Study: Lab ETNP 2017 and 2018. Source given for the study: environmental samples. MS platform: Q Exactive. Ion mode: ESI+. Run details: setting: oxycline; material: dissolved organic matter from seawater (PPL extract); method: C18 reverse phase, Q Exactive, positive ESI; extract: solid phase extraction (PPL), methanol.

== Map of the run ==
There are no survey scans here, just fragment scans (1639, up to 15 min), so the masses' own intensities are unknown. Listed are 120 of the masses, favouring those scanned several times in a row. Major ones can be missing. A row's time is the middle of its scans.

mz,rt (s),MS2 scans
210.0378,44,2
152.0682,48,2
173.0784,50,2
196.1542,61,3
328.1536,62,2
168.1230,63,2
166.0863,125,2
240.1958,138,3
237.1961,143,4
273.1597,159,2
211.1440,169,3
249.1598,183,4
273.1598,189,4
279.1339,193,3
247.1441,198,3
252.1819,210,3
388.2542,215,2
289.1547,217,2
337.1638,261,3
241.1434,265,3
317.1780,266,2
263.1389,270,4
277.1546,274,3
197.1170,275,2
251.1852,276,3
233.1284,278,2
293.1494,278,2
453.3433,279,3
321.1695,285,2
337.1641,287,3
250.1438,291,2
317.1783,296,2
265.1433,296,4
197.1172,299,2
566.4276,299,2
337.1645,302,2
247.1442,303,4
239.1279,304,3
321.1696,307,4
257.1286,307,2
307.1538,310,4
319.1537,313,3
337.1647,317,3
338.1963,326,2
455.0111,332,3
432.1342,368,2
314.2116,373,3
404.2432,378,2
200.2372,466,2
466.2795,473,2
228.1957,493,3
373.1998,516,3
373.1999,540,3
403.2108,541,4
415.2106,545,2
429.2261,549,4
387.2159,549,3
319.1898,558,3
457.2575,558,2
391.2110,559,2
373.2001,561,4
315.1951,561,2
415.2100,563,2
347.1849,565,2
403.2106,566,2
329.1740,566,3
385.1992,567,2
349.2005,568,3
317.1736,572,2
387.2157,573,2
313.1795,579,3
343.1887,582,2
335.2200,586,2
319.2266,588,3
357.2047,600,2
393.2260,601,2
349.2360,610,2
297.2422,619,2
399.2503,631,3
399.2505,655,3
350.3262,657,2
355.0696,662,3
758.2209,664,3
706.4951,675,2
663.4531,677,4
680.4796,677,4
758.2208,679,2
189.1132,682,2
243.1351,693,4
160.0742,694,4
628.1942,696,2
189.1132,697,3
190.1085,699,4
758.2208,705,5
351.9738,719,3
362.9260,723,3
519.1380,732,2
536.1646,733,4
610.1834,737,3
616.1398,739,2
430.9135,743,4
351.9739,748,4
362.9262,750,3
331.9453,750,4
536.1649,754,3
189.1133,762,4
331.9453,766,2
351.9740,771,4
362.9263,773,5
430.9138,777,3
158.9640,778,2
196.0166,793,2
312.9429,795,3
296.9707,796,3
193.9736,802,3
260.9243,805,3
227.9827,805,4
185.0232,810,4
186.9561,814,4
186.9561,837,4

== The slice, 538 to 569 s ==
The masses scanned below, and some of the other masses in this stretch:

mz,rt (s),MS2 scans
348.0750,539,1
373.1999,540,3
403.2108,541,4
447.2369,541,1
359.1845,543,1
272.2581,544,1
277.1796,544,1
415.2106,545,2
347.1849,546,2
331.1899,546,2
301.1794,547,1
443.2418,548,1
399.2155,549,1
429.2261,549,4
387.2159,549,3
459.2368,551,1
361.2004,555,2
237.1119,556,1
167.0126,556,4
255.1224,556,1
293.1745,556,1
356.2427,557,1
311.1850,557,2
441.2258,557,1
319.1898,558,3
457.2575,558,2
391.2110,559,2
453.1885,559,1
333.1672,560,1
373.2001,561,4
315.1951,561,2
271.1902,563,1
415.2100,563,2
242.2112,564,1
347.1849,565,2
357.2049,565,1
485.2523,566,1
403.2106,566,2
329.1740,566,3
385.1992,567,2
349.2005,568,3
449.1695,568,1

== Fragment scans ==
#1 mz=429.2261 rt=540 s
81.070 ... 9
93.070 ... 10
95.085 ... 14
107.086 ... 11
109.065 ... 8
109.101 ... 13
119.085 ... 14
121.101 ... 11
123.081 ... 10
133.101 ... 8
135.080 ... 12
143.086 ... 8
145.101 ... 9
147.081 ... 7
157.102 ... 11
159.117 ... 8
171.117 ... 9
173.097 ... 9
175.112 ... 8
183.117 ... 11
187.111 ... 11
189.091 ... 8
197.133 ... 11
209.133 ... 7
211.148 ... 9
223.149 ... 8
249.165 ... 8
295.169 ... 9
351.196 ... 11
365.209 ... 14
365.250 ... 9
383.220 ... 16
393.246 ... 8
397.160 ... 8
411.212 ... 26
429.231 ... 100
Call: Losses from the precursor: CH2O2 to 383.220, CH2O2 + H2O to 365.209. Small ions: 171.117 C13H15+, 159.117 C12H15+, 157.102 C12H13+, 145.101 C11H13+, 143.086 C11H11+, 133.101 C10H13+, 123.081 C8H11O+, 121.101 C9H13+, 119.085 C9H11+, 109.101 C8H13+, 109.065 C7H9O+, 107.086 C8H11+, 95.085 C7H11+, 93.070 C7H9+, 81.070 C6H9+. No confident formula. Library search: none.

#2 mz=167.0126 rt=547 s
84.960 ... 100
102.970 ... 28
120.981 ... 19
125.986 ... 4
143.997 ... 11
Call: Reads as inorganic or metal-containing ion. Confidence 0.80.

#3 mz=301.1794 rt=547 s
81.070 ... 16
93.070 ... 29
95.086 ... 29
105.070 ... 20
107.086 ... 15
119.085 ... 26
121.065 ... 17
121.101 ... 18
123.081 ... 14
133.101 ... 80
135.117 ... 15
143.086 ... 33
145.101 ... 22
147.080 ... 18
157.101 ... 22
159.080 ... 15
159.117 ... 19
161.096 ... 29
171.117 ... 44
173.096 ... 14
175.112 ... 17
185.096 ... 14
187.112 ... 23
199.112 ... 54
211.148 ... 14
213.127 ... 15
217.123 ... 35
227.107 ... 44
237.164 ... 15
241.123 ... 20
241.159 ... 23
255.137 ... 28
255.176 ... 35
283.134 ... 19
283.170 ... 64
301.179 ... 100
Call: Composition C19H25O3+; not identified further. Confidence 1.00.
Peak assignments:
- 81.070 C6H9+
- 93.070 C7H9+
- 95.086 C7H11+
- 105.070 C8H9+
- 107.086 C8H11+
- 119.085 C9H11+
- 121.065 C8H9O+
- 121.101 C9H13+
- 123.081 C8H11O+
- 133.101 C10H13+
- 135.117 C10H15+
- 143.086 C11H11+
- 145.101 C11H13+
- 147.080 C10H11O+
- 157.101 C12H13+
- 159.080 C11H11O+
- 159.117 C12H15+
- 161.096 C11H13O+
- 171.117 C13H15+
- 173.096 C12H13O+
- 175.112 C12H15O+
- 185.096 C13H13O+
- 187.112 C13H15O+
- 199.112 C14H15O+
- 211.148 C16H19+
- 213.127 C15H17O+
- 217.123 C14H17O2+
- 227.107 C15H15O2+
- 237.164 C18H21+
- 241.123 C16H17O2+
- 241.159 C17H21O+
- 255.137 C17H19O2+
- 283.170 C19H23O2+
- 301.179 C19H25O3+ (precursor)

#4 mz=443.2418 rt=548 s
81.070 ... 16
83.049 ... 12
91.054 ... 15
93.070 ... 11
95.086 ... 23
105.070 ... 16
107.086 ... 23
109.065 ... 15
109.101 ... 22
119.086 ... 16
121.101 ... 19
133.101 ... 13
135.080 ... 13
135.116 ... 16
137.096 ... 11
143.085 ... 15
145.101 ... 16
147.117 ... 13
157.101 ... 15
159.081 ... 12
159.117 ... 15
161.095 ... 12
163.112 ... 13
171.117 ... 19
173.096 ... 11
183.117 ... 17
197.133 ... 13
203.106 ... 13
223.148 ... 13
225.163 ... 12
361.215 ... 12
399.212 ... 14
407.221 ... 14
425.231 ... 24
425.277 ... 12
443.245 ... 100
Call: Composition C26H35O6+; not identified further. Confidence 0.96.
Peak assignments:
- 81.070 C6H9+
- 83.049 C5H7O+
- 91.054 C7H7+
- 93.070 C7H9+
- 95.086 C7H11+
- 105.070 C8H9+
- 107.086 C8H11+
- 109.065 C7H9O+
- 109.101 C8H13+
- 119.086 C9H11+
- 121.101 C9H13+
- 133.101 C10H13+
- 135.080 C9H11O+
- 135.116 C10H15+
- 137.096 C9H13O+
- 143.085 C11H11+
- 145.101 C11H13+
- 147.117 C11H15+
- 157.101 C12H13+
- 159.081 C11H11O+
- 159.117 C12H15+
- 161.095 C11H13O+
- 163.112 C11H15O+
- 171.117 C13H15+
- 173.096 C12H13O+
- 183.117 C14H15+
- 197.133 C15H17+
- 203.106 C13H15O2+
- 223.148 C17H19+
- 361.215 C25H29O2+
- 407.221 C26H31O4+
- 425.231 C26H33O5+
- 443.245 C26H35O6+ (precursor)

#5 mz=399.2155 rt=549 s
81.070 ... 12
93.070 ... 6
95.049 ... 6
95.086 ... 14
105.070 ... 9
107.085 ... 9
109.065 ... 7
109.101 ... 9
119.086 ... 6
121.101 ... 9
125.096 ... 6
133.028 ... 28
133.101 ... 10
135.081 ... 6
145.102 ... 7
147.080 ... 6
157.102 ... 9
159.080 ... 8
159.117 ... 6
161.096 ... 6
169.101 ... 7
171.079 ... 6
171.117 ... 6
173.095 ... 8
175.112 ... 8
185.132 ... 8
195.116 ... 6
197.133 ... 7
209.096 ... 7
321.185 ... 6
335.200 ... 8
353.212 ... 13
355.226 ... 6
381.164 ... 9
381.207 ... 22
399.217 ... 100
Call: Ion formula probably C24H31O5+. Confidence 0.84.
Peak assignments:
- 81.070 C6H9+
- 93.070 C7H9+
- 95.049 C6H7O+
- 95.086 C7H11+
- 105.070 C8H9+
- 107.085 C8H11+
- 109.065 C7H9O+
- 109.101 C8H13+
- 119.086 C9H11+
- 121.101 C9H13+
- 125.096 C8H13O+
- 133.028 C8H5O2+
- 133.101 C10H13+
- 135.081 C9H11O+
- 145.102 C11H13+
- 147.080 C10H11O+
- 157.102 C12H13+
- 159.080 C11H11O+
- 159.117 C12H15+
- 161.096 C11H13O+
- 169.101 C13H13+
- 171.117 C13H15+
- 173.095 C12H13O+
- 175.112 C12H15O+
- 185.132 C14H17+
- 195.116 C15H15+
- 197.133 C15H17+
- 209.096 C15H13O+
- 321.185 C22H25O2+
- 335.200 C23H27O2+
- 353.212 C23H29O3+
- 355.226 C23H31O3+
- 381.207 C24H29O4+
- 399.217 C24H31O5+ (precursor)

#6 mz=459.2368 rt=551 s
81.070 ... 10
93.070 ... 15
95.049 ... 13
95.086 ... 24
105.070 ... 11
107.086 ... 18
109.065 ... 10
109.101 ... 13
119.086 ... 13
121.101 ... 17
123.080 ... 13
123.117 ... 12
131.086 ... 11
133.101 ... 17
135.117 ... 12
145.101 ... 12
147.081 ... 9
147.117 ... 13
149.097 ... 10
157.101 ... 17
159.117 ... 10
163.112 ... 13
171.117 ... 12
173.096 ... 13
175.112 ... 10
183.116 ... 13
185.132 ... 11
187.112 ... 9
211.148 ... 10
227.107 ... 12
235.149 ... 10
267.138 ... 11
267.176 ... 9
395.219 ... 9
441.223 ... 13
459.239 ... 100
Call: Composition C26H35O7+; not identified further. Confidence 1.00.
Peak assignments:
- 81.070 C6H9+
- 93.070 C7H9+
- 95.049 C6H7O+
- 95.086 C7H11+
- 105.070 C8H9+
- 107.086 C8H11+
- 109.065 C7H9O+
- 109.101 C8H13+
- 119.086 C9H11+
- 121.101 C9H13+
- 123.080 C8H11O+
- 123.117 C9H15+
- 131.086 C10H11+
- 133.101 C10H13+
- 135.117 C10H15+
- 145.101 C11H13+
- 147.081 C10H11O+
- 147.117 C11H15+
- 149.097 C10H13O+
- 157.101 C12H13+
- 159.117 C12H15+
- 163.112 C11H15O+
- 171.117 C13H15+
- 173.096 C12H13O+
- 175.112 C12H15O+
- 183.116 C14H15+
- 185.132 C14H17+
- 187.112 C13H15O+
- 211.148 C16H19+
- 227.107 C15H15O2+
- 267.138 C18H19O2+
- 459.239 C26H35O7+ (precursor)

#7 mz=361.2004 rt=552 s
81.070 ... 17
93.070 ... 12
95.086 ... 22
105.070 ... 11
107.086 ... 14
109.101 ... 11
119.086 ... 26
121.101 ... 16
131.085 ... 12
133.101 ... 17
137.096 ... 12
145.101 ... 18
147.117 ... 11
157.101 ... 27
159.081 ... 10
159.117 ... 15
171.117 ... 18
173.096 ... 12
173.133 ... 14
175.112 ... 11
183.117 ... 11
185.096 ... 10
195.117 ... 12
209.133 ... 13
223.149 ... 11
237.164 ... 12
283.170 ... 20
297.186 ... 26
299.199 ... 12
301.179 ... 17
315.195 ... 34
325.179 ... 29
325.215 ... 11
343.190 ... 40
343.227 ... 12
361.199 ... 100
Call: Composition C21H29O5+; not identified further. Confidence 0.99.
Peak assignments:
- 81.070 C6H9+
- 93.070 C7H9+
- 95.086 C7H11+
- 105.070 C8H9+
- 107.086 C8H11+
- 109.101 C8H13+
- 119.086 C9H11+
- 121.101 C9H13+
- 131.085 C10H11+
- 133.101 C10H13+
- 137.096 C9H13O+
- 145.101 C11H13+
- 147.117 C11H15+
- 157.101 C12H13+
- 159.081 C11H11O+
- 159.117 C12H15+
- 171.117 C13H15+
- 173.096 C12H13O+
- 173.133 C13H17+
- 175.112 C12H15O+
- 183.117 C14H15+
- 185.096 C13H13O+
- 195.117 C15H15+
- 209.133 C16H17+
- 223.149 C17H19+
- 237.164 C18H21+
- 283.170 C19H23O2+
- 297.186 C20H25O2+
- 301.179 C19H25O3+
- 315.195 C20H27O3+
- 325.179 C21H25O3+
- 343.190 C21H27O4+
- 361.199 C21H29O5+ (precursor)

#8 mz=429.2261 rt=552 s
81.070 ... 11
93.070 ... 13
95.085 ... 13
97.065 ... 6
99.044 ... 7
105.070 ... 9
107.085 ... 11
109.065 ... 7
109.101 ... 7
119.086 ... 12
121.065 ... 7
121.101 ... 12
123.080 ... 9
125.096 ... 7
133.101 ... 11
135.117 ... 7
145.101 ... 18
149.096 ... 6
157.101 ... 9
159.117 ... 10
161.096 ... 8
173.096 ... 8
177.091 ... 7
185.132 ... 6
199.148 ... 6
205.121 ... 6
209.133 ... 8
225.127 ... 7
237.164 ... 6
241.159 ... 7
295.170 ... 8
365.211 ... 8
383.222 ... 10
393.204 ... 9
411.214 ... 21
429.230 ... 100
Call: Composition C25H33O6+; not identified further. Confidence 0.90.
Peak assignments:
- 81.070 C6H9+
- 93.070 C7H9+
- 95.085 C7H11+
- 97.065 C6H9O+
- 99.044 C5H7O2+
- 105.070 C8H9+
- 107.085 C8H11+
- 109.065 C7H9O+
- 109.101 C8H13+
- 119.086 C9H11+
- 121.065 C8H9O+
- 121.101 C9H13+
- 123.080 C8H11O+
- 125.096 C8H13O+
- 133.101 C10H13+
- 135.117 C10H15+
- 145.101 C11H13+
- 149.096 C10H13O+
- 157.101 C12H13+
- 159.117 C12H15+
- 161.096 C11H13O+
- 173.096 C12H13O+
- 177.091 C11H13O2+
- 185.132 C14H17+
- 199.148 C15H19+
- 209.133 C16H17+
- 225.127 C16H17O+
- 237.164 C18H21+
- 241.159 C17H21O+
- 295.170 C20H23O2+
- 365.211 C24H29O3+
- 383.222 C24H31O4+
- 429.230 C25H33O6+ (precursor)

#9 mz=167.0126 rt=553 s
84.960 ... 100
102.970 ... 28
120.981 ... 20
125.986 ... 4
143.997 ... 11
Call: Reads as inorganic or metal-containing ion. Confidence 0.80.

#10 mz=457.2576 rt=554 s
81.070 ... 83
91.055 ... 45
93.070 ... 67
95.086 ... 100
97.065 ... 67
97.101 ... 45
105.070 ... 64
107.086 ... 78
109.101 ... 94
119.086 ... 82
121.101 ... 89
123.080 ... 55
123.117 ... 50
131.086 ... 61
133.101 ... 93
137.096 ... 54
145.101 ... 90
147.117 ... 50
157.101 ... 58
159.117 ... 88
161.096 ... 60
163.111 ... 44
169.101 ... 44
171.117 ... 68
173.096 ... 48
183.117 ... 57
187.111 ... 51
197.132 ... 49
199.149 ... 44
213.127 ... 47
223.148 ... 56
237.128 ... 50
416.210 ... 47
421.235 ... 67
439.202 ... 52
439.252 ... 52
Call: Tentatively 20(21)-Dehydrolucidenic acid A, C=C(CCC(=O)O)C1CC(=O)C2(C)C3=C(C(=O)CC12C)C1(C)CCC(=O)C(C)(C)C1CC3O (C27H36O6, [M+H]+). Confidence 0.63.
Peak assignments:
- 81.070 C6H9+
- 91.055 C7H7+
- 93.070 C7H9+
- 95.086 C7H11+
- 97.065 C6H9O+
- 97.101 C7H13+
- 105.070 C8H9+
- 107.086 C8H11+
- 109.101 C8H13+
- 119.086 C9H11+
- 121.101 C9H13+
- 123.080 C8H11O+
- 123.117 C9H15+
- 131.086 C10H11+
- 133.101 C10H13+
- 137.096 C9H13O+
- 145.101 C11H13+
- 147.117 C11H15+
- 157.101 C12H13+
- 159.117 C12H15+
- 161.096 C11H13O+
- 163.111 C11H15O+
- 169.101 C13H13+
- 171.117 C13H15+
- 173.096 C12H13O+
- 183.117 C14H15+
- 187.111 C13H15O+
- 197.132 C15H17+
- 199.149 C15H19+
- 213.127 C15H17O+
- 223.148 C17H19+
- 237.128 C17H17O+
Ranked candidates for C27H36O6 [M+H]+:
- 63% 20(21)-Dehydrolucidenic acid A, C=C(CCC(=O)O)C1CC(=O)C2(C)C3=C(C(=O)CC12C)C1(C)CCC(=O)C(C)(C)C1CC3O
- 4% Lucidenolactone, CC1(C2CC(=O)C3(C)C4=C(C(=O)CC23C)C2(C)CCC(=O)C(C)(C)C2CC4O)CCC(=O)O1
- 33% not listed

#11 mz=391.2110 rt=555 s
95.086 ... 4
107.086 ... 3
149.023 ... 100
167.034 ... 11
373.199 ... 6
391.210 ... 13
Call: Composition C22H31O6+; not identified further. Confidence 1.00.
Peak assignments:
- 149.023 C8H5O3+
- 167.034 C8H7O4+
- 391.210 C22H31O6+ (precursor)

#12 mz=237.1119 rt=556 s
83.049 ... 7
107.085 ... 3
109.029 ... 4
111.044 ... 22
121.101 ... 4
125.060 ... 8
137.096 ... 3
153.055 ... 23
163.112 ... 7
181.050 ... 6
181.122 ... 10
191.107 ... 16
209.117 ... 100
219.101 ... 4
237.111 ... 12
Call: Composition C13H17O4+; not identified further. Confidence 0.99.
Peak assignments:
- 83.049 C5H7O+
- 111.044 C6H7O2+
- 125.060 C7H9O2+
- 153.055 C8H9O3+
- 163.112 C11H15O+
- 181.050 C9H9O4+
- 181.122 C11H17O2+
- 191.107 C12H15O2+
- 209.117 C12H17O3+
- 237.111 C13H17O4+ (precursor)

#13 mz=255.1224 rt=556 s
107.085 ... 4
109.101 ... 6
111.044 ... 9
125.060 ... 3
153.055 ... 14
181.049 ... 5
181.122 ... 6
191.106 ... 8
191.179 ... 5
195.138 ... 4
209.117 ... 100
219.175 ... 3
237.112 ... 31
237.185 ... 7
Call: Composition C13H19O5+; not identified further. Confidence 1.00.
Peak assignments:
- 109.101 C8H13+
- 111.044 C6H7O2+
- 153.055 C8H9O3+
- 181.049 C9H9O4+
- 181.122 C11H17O2+
- 191.106 C12H15O2+
- 209.117 C12H17O3+
- 237.112 C13H17O4+

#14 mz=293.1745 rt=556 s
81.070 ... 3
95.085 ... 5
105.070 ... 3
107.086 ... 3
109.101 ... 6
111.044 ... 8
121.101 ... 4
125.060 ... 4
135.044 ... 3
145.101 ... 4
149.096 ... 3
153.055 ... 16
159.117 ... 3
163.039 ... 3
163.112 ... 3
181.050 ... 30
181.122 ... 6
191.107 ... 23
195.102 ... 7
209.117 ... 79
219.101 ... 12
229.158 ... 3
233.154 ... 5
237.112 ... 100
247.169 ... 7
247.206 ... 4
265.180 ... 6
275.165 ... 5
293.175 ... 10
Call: Composition C17H25O4+; not identified further. Confidence 0.99.
Peak assignments:
- 95.085 C7H11+
- 109.101 C8H13+
- 111.044 C6H7O2+
- 125.060 C7H9O2+
- 153.055 C8H9O3+
- 181.050 C9H9O4+
- 181.122 C11H17O2+
- 191.107 C12H15O2+
- 195.102 C11H15O3+
- 209.117 C12H17O3+
- 219.101 C13H15O3+
- 233.154 C15H21O2+
- 237.112 C13H17O4+
- 247.169 C16H23O2+
- 265.180 C16H25O3+
- 275.165 C17H23O3+
- 293.175 C17H25O4+ (precursor)

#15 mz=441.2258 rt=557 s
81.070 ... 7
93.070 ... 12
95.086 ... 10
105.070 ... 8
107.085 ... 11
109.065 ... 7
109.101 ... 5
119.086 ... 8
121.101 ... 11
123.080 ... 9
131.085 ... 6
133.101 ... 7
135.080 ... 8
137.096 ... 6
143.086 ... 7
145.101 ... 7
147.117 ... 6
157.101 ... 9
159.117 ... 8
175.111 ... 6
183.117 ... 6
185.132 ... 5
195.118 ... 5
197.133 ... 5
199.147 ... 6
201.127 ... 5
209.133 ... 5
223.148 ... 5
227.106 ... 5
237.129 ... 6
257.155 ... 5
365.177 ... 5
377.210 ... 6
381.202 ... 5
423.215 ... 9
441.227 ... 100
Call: Ion formula probably C26H33O6+. May be an in-source fragment. Confidence 0.52.
Peak assignments:
- 81.070 C6H9+
- 93.070 C7H9+
- 95.086 C7H11+
- 105.070 C8H9+
- 107.085 C8H11+
- 109.065 C7H9O+
- 109.101 C8H13+
- 119.086 C9H11+
- 121.101 C9H13+
- 123.080 C8H11O+
- 131.085 C10H11+
- 133.101 C10H13+
- 135.080 C9H11O+
- 137.096 C9H13O+
- 143.086 C11H11+
- 145.101 C11H13+
- 147.117 C11H15+
- 157.101 C12H13+
- 159.117 C12H15+
- 175.111 C12H15O+
- 183.117 C14H15+
- 185.132 C14H17+
- 195.118 C15H15+
- 197.133 C15H17+
- 199.147 C15H19+
- 201.127 C14H17O+
- 209.133 C16H17+
- 223.148 C17H19+
- 377.210 C25H29O3+
- 441.227 C26H33O6+ (precursor)

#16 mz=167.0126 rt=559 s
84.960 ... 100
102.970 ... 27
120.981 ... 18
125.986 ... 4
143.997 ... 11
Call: Reads as inorganic or metal-containing ion. Confidence 0.80.

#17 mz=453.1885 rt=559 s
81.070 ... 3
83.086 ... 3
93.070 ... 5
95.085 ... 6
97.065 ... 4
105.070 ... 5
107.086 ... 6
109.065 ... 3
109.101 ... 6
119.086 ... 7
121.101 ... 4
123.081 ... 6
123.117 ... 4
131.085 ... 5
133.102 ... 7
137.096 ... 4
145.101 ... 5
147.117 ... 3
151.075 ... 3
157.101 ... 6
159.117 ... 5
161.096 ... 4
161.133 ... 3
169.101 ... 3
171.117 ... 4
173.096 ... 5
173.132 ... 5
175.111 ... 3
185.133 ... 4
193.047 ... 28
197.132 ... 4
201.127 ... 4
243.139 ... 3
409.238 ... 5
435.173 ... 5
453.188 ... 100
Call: C24H30NaO7+; most likely C24H30O7 as [M+Na]+. No structure assigned. Confidence 0.93.
Peak assignments:
- 81.070 C6H9+
- 83.086 C6H11+
- 93.070 C7H9+
- 95.085 C7H11+
- 97.065 C6H9O+
- 105.070 C8H9+
- 107.086 C8H11+
- 109.065 C7H9O+
- 109.101 C8H13+
- 119.086 C9H11+
- 121.101 C9H13+
- 123.081 C8H11O+
- 123.117 C9H15+
- 131.085 C10H11+
- 133.102 C10H13+
- 137.096 C9H13O+
- 145.101 C11H13+
- 147.117 C11H15+
- 151.075 C9H11O2+
- 157.101 C12H13+
- 159.117 C12H15+
- 161.096 C11H13O+
- 161.133 C12H17+
- 169.101 C13H13+
- 171.117 C13H15+
- 173.096 C12H13O+
- 173.132 C13H17+
- 175.111 C12H15O+
- 185.133 C14H17+
- 193.047 C8H10NaO4+
- 197.132 C15H17+
- 201.127 C14H17O+
- 243.139 C16H19O2+
- 453.188 C24H30NaO7+ (precursor)

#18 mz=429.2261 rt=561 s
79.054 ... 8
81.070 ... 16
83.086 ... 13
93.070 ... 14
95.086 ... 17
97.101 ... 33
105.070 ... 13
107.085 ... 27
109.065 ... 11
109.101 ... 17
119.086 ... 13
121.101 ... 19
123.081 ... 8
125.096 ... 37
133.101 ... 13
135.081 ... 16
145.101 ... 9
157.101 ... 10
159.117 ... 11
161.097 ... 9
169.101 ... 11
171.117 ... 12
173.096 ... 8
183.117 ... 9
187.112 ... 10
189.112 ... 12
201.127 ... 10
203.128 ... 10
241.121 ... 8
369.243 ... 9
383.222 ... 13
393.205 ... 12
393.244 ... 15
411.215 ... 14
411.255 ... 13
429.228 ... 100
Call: Ion formula probably C25H33O6+. Confidence 0.83.
Peak assignments:
- 79.054 C6H7+
- 81.070 C6H9+
- 83.086 C6H11+
- 93.070 C7H9+
- 95.086 C7H11+
- 97.101 C7H13+
- 105.070 C8H9+
- 107.085 C8H11+
- 109.065 C7H9O+
- 109.101 C8H13+
- 119.086 C9H11+
- 121.101 C9H13+
- 123.081 C8H11O+
- 125.096 C8H13O+
- 133.101 C10H13+
- 135.081 C9H11O+
- 145.101 C11H13+
- 157.101 C12H13+
- 159.117 C12H15+
- 161.097 C11H13O+
- 169.101 C13H13+
- 171.117 C13H15+
- 173.096 C12H13O+
- 183.117 C14H15+
- 187.112 C13H15O+
- 189.112 C9H17O4+
- 201.127 C14H17O+
- 203.128 C10H19O4+
- 241.121 C16H17O2+
- 383.222 C24H31O4+
- 393.205 C25H29O4+
- 411.215 C25H31O5+
- 429.228 C25H33O6+ (precursor)

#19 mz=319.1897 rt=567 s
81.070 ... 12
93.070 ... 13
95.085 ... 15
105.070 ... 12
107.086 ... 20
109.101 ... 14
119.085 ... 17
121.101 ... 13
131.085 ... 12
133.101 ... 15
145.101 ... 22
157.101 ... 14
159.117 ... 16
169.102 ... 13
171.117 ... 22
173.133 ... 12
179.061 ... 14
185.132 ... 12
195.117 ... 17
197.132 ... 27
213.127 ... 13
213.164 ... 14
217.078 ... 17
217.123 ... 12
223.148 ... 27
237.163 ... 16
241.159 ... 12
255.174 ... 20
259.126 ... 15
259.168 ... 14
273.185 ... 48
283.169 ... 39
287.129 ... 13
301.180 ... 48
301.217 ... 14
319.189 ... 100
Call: Composition C19H27O4+; not identified further. Confidence 1.00.
Peak assignments:
- 81.070 C6H9+
- 93.070 C7H9+
- 95.085 C7H11+
- 105.070 C8H9+
- 107.086 C8H11+
- 109.101 C8H13+
- 119.085 C9H11+
- 121.101 C9H13+
- 131.085 C10H11+
- 133.101 C10H13+
- 145.101 C11H13+
- 157.101 C12H13+
- 159.117 C12H15+
- 169.102 C13H13+
- 171.117 C13H15+
- 173.133 C13H17+
- 185.132 C14H17+
- 197.132 C15H17+
- 213.127 C15H17O+
- 213.164 C16H21+
- 217.123 C14H17O2+
- 223.148 C17H19+
- 237.163 C18H21+
- 241.159 C17H21O+
- 255.174 C18H23O+
- 259.168 C17H23O2+
- 273.185 C18H25O2+
- 283.169 C19H23O2+
- 301.180 C19H25O3+
- 319.189 C19H27O4+ (precursor)

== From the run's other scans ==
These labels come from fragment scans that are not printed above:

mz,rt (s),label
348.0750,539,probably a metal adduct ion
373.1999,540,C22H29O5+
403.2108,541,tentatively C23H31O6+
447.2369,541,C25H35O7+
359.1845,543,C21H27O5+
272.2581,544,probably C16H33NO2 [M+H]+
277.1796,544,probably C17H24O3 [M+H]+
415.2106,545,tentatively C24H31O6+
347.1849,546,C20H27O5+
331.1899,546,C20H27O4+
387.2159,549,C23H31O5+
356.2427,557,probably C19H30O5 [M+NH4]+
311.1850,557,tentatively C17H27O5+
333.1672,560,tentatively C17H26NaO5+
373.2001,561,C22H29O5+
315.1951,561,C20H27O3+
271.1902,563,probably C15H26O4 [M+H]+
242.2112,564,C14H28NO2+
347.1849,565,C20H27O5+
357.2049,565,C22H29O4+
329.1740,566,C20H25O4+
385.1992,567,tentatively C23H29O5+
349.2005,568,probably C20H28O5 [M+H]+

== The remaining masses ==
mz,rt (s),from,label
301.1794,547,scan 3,C19H25O3+
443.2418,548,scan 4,C26H35O6+
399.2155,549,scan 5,tentatively C24H31O5+
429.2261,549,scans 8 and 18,C25H33O6+
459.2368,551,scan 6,C26H35O7+
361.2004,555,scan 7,C21H29O5+
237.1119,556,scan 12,C13H17O4+
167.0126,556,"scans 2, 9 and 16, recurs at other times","probably an inorganic or metal-containing ion (perhaps background, or a peak's tail)"
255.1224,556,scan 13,C13H19O5+
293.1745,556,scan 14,C17H25O4+
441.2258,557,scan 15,tentatively C26H33O6+
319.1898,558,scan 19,C19H27O4+
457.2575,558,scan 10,"tentatively 20(21)-Dehydrolucidenic acid A, C27H36O6 [M+H]+"
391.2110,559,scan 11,C22H31O6+
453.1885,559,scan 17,probably C24H30O7 [M+Na]+
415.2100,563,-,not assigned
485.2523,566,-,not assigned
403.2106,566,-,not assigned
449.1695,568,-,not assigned